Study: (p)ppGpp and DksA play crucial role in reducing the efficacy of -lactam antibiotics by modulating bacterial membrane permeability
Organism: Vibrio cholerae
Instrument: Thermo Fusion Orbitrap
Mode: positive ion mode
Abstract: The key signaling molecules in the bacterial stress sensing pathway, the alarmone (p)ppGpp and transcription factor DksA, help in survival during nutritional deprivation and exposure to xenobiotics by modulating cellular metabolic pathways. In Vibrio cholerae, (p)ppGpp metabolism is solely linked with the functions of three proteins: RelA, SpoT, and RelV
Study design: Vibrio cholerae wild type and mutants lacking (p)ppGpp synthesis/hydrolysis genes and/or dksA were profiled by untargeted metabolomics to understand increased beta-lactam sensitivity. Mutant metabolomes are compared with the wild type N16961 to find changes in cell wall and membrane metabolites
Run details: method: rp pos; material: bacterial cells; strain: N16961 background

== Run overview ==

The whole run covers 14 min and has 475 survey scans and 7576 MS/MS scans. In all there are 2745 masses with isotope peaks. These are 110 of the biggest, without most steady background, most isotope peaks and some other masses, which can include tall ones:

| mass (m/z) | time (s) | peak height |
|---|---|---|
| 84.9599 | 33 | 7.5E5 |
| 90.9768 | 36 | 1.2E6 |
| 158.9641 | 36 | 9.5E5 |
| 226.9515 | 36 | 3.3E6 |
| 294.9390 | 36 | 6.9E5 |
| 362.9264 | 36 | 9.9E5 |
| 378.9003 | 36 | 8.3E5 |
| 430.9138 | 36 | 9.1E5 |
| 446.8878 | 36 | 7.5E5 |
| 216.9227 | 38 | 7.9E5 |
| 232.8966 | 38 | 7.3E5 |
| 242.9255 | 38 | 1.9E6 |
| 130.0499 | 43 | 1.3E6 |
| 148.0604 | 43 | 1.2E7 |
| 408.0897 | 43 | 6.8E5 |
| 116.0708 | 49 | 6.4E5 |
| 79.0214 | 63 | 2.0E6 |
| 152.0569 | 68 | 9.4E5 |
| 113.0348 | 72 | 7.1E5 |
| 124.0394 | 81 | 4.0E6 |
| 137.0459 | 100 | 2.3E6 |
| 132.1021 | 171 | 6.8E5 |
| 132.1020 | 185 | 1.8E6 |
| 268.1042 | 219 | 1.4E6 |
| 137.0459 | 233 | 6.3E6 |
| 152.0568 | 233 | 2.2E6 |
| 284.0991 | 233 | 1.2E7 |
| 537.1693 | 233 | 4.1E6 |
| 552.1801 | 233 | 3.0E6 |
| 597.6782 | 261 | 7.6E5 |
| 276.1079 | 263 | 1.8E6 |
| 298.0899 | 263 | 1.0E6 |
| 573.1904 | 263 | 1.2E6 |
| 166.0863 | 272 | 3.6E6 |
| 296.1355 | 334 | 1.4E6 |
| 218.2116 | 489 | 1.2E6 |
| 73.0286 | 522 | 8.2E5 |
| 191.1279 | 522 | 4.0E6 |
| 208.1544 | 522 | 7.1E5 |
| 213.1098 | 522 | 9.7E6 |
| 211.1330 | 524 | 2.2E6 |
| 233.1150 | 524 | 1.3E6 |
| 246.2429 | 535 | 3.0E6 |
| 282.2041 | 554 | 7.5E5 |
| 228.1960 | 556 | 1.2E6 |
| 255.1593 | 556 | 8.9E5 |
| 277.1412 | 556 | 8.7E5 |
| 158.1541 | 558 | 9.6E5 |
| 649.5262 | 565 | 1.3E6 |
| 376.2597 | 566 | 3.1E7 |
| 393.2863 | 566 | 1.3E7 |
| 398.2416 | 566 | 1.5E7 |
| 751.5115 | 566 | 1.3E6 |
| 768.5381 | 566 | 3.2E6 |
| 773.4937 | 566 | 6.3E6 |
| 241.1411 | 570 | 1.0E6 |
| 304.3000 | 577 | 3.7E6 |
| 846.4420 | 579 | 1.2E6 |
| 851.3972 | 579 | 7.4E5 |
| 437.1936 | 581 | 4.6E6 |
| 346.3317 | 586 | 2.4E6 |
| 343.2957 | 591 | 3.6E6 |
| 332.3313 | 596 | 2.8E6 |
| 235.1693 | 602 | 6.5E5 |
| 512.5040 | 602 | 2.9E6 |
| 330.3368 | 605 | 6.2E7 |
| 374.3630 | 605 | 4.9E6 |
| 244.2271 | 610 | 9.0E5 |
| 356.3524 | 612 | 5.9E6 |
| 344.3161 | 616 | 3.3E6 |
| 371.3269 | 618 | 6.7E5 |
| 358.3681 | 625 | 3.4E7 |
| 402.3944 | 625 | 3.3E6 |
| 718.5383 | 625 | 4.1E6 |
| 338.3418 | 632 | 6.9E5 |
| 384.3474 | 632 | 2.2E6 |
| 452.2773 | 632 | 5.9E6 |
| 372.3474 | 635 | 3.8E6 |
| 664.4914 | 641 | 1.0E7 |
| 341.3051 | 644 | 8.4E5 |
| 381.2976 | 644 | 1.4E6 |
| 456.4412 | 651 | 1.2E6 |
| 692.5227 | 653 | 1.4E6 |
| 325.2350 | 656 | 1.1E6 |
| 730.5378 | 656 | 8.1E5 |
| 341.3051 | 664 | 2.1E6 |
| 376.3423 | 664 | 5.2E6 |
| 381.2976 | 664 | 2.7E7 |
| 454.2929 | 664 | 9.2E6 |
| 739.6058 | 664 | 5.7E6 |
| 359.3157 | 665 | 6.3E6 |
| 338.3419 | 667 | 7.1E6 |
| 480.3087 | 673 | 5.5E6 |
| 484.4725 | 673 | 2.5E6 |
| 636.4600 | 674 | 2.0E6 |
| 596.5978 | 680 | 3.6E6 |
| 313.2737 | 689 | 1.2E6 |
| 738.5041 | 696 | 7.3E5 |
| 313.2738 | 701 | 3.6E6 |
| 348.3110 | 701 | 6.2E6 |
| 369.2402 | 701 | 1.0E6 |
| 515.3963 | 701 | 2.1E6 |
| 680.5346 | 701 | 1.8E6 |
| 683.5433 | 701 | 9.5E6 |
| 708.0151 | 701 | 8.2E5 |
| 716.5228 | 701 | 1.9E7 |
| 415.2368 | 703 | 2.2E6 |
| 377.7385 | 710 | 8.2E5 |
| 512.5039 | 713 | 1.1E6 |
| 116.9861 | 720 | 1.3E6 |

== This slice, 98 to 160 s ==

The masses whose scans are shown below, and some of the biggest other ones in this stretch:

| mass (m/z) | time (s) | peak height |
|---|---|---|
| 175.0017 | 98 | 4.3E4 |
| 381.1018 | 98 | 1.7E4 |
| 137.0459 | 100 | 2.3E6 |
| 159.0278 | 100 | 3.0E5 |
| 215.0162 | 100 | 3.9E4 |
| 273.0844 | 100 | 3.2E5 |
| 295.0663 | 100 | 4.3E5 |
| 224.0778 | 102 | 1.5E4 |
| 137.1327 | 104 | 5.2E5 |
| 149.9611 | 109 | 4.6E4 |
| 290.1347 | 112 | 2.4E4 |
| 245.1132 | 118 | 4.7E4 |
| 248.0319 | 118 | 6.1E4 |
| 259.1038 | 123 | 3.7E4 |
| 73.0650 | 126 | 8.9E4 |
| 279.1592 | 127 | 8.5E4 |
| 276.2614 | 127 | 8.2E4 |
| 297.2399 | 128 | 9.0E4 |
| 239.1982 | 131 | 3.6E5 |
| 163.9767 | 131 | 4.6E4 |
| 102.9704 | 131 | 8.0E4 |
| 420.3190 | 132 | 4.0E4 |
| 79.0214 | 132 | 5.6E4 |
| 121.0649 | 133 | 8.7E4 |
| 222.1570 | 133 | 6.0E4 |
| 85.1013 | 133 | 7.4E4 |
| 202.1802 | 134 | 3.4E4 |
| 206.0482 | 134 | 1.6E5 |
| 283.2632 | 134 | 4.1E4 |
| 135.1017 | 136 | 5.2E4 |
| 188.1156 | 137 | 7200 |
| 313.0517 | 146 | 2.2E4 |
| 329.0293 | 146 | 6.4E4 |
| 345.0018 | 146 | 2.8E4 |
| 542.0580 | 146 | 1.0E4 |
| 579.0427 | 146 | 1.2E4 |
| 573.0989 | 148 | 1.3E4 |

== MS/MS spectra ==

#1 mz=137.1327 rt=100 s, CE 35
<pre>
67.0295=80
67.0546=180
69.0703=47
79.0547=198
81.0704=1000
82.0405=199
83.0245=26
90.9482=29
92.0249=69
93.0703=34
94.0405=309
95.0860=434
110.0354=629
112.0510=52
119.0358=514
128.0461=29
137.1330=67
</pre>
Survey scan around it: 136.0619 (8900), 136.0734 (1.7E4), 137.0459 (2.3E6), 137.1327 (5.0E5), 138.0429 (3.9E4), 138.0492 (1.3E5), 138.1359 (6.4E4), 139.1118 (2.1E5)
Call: The ion is C10H17+.
Peak formulas, by exact mass: 67.0546 = C5H7+ loss of C5H10; 69.0703 = C5H9+ loss of C5H8; 79.0547 = C6H7+ loss of C4H10; 81.0704 = C6H9+ loss of C4H8; 95.0860 = C7H11+ loss of C3H6; 137.1330 = precursor

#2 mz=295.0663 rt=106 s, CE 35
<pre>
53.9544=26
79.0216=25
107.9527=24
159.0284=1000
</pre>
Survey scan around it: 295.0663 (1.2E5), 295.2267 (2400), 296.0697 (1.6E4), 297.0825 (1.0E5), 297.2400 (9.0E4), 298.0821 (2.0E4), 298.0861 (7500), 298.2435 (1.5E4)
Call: The ion is C10H8N8NaO2+. This ion alone may not settle the call.
Peak formulas, by exact mass: 159.0284 = C5H4N4NaO+ loss of C5H4N4O

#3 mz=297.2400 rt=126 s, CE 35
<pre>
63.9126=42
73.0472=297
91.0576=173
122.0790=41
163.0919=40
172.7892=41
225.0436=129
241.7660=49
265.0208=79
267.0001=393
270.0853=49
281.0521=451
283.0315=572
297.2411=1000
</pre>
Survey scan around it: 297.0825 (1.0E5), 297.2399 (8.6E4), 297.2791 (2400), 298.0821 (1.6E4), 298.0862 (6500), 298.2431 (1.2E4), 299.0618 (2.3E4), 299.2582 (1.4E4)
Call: The ion is C16H34NaO3+. This ion alone may not settle the call. Some main peaks are unassigned, so the spectrum may be mixed. The spectrum may be mixed.

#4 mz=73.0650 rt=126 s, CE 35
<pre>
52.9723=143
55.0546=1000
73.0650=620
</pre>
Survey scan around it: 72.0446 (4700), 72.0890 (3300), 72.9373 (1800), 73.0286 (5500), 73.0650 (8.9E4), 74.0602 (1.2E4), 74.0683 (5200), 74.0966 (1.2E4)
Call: The ion is C4H9O+.
Peak formulas, by exact mass: 55.0546 = C4H7+ loss of H2O; 73.0650 = precursor
Structure candidates for C4H8O [M+H]+, most likely first: 2-methylpropanal, CC(C)C=O 0.14; Butanone, CCC(C)=O 0.07; Butanal, CCCC=O 0.03; something else 0.76

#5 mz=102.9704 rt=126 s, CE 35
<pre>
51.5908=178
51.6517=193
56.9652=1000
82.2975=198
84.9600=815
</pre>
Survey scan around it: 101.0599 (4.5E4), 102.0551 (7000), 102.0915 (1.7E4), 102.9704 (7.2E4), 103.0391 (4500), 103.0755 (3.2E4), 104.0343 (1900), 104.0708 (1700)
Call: Likely inorganic or metal-containing ion.

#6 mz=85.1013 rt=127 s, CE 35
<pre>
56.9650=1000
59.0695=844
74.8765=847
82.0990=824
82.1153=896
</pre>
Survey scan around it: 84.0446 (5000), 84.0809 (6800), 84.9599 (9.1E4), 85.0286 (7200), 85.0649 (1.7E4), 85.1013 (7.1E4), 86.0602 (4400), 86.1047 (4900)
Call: Best ion formula, uncertain: C6H13+. Some main peaks are unassigned, so the spectrum may be mixed. The spectrum may be mixed.

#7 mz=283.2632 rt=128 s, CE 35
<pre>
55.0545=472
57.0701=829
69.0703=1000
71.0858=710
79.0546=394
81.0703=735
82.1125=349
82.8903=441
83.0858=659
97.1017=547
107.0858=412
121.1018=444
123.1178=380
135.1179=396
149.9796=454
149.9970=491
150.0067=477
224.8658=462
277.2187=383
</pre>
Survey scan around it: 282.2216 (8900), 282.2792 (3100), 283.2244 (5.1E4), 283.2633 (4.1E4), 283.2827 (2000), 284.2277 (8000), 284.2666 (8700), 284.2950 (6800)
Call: A weak lead: FA 18:1, C18H34O2, [M+H]+. The spectrum may be mixed.
Peak formulas, by exact mass: 55.0545 = C4H7+; 57.0701 = C4H9+; 69.0703 = C5H9+; 71.0858 = C5H11+; 79.0546 = C6H7+; 81.0703 = C6H9+; 83.0858 = C6H11+; 97.1017 = C7H13+ loss of C11H22O2; 107.0858 = C8H11+; 121.1018 = C9H13+; 123.1178 = C9H15+ loss of C9H20O2; 135.1179 = C10H15+

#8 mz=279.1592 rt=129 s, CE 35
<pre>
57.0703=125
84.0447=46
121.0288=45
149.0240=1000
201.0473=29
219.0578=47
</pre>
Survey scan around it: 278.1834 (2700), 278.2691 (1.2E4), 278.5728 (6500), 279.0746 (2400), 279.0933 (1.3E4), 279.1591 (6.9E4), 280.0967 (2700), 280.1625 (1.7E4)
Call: Likely Dibutyl phthalate, CCCCOC(=O)c1ccccc1C(=O)OCCCC or a close isomer (C16H22O4, [M+H]+). Likely class: Benzene and substituted derivatives.
Peak formulas, by exact mass: 57.0703 = C4H9+; 121.0288 = C7H5O2+ loss of C9H18O2; 149.0240 = C8H5O3+ loss of C8H18O

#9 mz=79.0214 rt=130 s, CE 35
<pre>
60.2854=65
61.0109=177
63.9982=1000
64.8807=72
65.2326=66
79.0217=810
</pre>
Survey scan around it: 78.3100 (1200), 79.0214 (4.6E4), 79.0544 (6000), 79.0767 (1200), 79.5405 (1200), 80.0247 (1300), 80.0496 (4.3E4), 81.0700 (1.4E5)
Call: [M+H]+ of C2H6OS: Dimethyl sulfoxide, C[S+](C)[O-].
Peak formulas, by exact mass: 61.0109 = C2H5S+ loss of H2O; 79.0217 = precursor
Structure candidates for C2H6OS [M+H]+, most likely first: Dimethyl sulfoxide, C[S+](C)[O-] 0.90; something else 0.10

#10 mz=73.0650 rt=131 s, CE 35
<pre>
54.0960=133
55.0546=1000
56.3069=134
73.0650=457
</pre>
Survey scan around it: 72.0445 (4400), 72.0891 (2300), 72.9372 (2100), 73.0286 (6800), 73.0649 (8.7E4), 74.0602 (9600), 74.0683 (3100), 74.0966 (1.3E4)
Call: Ion C4H9O+, likely [M+H]+ of C4H8O; structure open. A better scan would help confirm this.
Peak formulas, by exact mass: 55.0546 = C4H7+ loss of H2O; 73.0650 = precursor
Structure candidates for C4H8O [M+H]+, most likely first: Butanone, CCC(C)=O 0.28; 2-methylpropanal, CC(C)C=O 0.12; Tetrahydrofuran, C1CCOC1 0.06; 3-Buten-1-ol, C=CCCO 0.05; Cyclobutanol, OC1CCC1 0.03; something else 0.46

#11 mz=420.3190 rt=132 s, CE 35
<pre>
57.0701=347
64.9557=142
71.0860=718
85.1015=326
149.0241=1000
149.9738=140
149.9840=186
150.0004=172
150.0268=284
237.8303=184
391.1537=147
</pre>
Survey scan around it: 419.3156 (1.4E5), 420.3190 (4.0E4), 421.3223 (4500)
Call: [M+H]+ of C26H42O4; a weak lead is Diisononyl phthalate, CC(C)CCCCCCOC(=O)c1ccccc1C(=O)OCCCCCCC(C)C or something close to it. Likely class: Benzene and substituted derivatives. What was isolated is the M+1 isotope of that ion.

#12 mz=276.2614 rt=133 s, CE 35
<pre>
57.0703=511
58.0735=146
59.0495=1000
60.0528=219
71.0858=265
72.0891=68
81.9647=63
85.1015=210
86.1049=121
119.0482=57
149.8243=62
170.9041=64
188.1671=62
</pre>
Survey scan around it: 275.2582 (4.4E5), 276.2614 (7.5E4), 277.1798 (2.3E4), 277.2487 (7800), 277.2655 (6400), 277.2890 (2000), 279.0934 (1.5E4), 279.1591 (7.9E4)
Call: Ion C16H35O3+, likely [M+H]+ of C16H34O3; structure open. What was isolated is the M+1 isotope of that ion.

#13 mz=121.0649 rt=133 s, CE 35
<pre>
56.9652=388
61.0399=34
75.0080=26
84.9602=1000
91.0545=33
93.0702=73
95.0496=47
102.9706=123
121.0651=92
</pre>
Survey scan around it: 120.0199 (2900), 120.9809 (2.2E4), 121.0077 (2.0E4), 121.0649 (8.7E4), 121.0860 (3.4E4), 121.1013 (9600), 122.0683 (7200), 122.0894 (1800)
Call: The ion is C8H9O+. May be an in-source fragment. Some main peaks are unassigned, so the spectrum may be mixed. The spectrum may be mixed.

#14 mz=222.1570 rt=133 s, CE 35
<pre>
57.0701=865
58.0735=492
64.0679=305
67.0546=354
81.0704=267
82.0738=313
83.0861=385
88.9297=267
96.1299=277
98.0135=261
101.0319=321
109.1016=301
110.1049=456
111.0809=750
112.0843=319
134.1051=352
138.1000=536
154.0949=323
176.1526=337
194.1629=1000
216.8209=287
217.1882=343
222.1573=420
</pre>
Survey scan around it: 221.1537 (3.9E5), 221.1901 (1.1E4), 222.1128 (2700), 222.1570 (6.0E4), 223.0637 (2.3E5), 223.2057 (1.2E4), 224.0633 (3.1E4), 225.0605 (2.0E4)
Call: The ion is C14H21O2+. What was isolated is the M+1 isotope of that ion.

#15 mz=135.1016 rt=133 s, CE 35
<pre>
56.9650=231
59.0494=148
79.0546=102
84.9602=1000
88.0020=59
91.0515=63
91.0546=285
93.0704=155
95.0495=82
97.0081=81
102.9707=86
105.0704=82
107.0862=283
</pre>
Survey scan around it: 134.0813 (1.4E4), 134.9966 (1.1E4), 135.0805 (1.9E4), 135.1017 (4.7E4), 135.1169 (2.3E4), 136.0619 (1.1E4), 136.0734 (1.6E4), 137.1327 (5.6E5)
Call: Best ion formula, uncertain: C6H15O3+. Some main peaks are unassigned, so the spectrum may be mixed. The spectrum may be mixed.

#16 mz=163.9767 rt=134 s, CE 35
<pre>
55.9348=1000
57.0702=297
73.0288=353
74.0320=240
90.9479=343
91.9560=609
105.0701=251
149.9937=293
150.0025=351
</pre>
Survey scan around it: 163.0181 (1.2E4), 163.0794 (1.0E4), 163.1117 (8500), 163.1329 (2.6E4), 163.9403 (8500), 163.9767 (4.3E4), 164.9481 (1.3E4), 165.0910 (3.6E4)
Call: Likely inorganic or metal-containing ion.

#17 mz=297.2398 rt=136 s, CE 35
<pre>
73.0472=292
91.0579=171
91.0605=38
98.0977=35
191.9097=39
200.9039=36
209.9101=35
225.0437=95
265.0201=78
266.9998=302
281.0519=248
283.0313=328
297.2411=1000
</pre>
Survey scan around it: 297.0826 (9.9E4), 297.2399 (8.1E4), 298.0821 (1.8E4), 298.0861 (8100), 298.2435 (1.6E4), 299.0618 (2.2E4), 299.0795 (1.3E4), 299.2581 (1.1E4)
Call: The ion is C16H34NaO3+. This ion alone may not settle the call. Some main peaks are unassigned, so the spectrum may be mixed. The spectrum may be mixed.

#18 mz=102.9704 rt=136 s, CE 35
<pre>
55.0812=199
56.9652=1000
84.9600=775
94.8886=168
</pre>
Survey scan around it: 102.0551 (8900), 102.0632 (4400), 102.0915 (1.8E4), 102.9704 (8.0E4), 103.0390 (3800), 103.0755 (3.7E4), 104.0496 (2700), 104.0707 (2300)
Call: Likely inorganic or metal-containing ion.

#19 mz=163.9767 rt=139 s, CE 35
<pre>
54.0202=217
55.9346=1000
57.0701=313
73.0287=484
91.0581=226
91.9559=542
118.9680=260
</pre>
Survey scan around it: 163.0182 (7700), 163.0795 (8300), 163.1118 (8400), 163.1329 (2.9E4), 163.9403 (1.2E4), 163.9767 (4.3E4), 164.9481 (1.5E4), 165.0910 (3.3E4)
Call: Likely inorganic or metal-containing ion.

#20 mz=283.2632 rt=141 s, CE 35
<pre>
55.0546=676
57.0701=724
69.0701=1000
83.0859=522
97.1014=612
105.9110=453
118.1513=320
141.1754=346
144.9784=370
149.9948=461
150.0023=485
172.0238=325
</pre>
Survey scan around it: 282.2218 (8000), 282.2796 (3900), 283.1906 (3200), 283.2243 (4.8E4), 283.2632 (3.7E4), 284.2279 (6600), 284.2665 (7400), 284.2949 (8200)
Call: Ion C18H35O2+, likely [M+H]+ of C18H34O2; structure open. Likely class: Fatty Acyls. The spectrum may be mixed.
Peak formulas, by exact mass: 55.0546 = C4H7+; 57.0701 = C4H9+; 69.0701 = C5H9+; 83.0859 = C6H11+; 97.1014 = C7H13+ loss of C11H22O2
Structure candidates for C18H36O3 [M+H-H2O]+, most likely first: 2-hydroxyoctadecanoate, CCCCCCCCCCCCCCCCC(O)C(=O)O 0.06; something else 0.94

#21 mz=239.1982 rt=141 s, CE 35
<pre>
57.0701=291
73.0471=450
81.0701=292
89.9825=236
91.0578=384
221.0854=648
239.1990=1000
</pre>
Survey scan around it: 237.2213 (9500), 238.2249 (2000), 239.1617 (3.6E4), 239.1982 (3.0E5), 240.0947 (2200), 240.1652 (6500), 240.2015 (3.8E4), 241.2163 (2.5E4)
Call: Likely siloxane background ion.

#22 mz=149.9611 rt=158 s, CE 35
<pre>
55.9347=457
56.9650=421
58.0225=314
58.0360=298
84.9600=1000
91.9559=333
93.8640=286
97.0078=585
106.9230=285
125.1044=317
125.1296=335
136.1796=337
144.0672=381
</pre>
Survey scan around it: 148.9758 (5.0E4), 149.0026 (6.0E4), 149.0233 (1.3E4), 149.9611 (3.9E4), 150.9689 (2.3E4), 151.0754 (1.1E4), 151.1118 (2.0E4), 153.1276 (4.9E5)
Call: Likely inorganic or metal-containing ion. A better scan would help confirm this.

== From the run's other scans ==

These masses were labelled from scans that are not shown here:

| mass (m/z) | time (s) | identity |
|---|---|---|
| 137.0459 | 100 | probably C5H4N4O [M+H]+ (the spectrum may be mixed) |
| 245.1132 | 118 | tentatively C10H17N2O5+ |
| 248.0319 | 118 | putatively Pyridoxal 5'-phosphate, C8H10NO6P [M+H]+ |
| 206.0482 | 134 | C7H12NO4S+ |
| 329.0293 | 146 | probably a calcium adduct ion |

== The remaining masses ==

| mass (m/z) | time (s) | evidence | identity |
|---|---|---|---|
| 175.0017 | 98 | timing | probably [M+K]+ of the molecule that gives 137.0459 (C5H4N4O) |
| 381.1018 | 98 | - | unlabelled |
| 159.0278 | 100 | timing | probably [M+Na]+ of the molecule that gives 137.0459 (C5H4N4O) |
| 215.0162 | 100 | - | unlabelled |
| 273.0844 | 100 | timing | probably [2M+H]+ of the molecule that gives 137.0459 (C5H4N4O) |
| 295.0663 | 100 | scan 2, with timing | probably [2M+Na]+ of the molecule that gives 137.0459 (C5H4N4O) |
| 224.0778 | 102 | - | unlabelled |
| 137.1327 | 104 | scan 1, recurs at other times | C10H17+ (perhaps background, or a peak's tail) |
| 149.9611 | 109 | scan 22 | probably an inorganic or metal-containing ion |
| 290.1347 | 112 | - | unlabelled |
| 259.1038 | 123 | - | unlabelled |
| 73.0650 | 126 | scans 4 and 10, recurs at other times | probably C4H8O [M+H]+ (perhaps background, or a peak's tail) |
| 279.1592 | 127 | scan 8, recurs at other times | likely Dibutyl phthalate or an isomer, C16H22O4 [M+H]+, usually a lab contaminant (perhaps background, or a peak's tail) |
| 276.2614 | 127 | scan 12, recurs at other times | perhaps an isotope peak of C16H35O3+ (perhaps background, or a peak's tail) |
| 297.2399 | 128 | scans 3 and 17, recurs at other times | probably C16H34NaO3+ (the spectrum may be mixed) (perhaps background, or a peak's tail) |
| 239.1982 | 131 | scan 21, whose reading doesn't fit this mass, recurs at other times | unlabelled (perhaps background, or a peak's tail) |
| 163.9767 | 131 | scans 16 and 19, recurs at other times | probably an inorganic or metal-containing ion (perhaps background, or a peak's tail) |
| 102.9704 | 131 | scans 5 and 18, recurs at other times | probably an inorganic or metal-containing ion (perhaps background, or a peak's tail) |
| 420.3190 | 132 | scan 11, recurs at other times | perhaps an isotope peak of C26H43O4+ (perhaps background, or a peak's tail) |
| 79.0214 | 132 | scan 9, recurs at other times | Dimethyl sulfoxide, C2H6OS [M+H]+, usually a lab contaminant (perhaps background, or a peak's tail) |
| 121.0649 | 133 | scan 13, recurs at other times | probably C8H9O+ (the spectrum may be mixed) (perhaps background, or a peak's tail) |
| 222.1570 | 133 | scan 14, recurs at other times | perhaps an isotope peak of C14H21O2+ (perhaps background, or a peak's tail) |
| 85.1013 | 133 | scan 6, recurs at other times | tentatively C6H13+ (the spectrum may be mixed) (perhaps background, or a peak's tail) |
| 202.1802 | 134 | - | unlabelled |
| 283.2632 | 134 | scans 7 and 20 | tentatively FA 18:1, C18H34O2 [M+H]+ (the spectrum may be mixed) |
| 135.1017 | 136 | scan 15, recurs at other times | tentatively C6H15O3+ (the spectrum may be mixed) (perhaps background, or a peak's tail) |
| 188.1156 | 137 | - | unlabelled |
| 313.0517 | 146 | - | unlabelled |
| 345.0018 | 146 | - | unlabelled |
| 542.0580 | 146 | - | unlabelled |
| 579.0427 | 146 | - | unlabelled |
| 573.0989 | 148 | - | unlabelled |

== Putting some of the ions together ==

- At 100 s, 5 masses probably come from one molecule, C5H4N4O: 137.0459 [M+H]+, 159.0278 [M+Na]+, 175.0017 [M+K]+, 273.0844 [2M+H]+ and 295.0663 [2M+Na]+.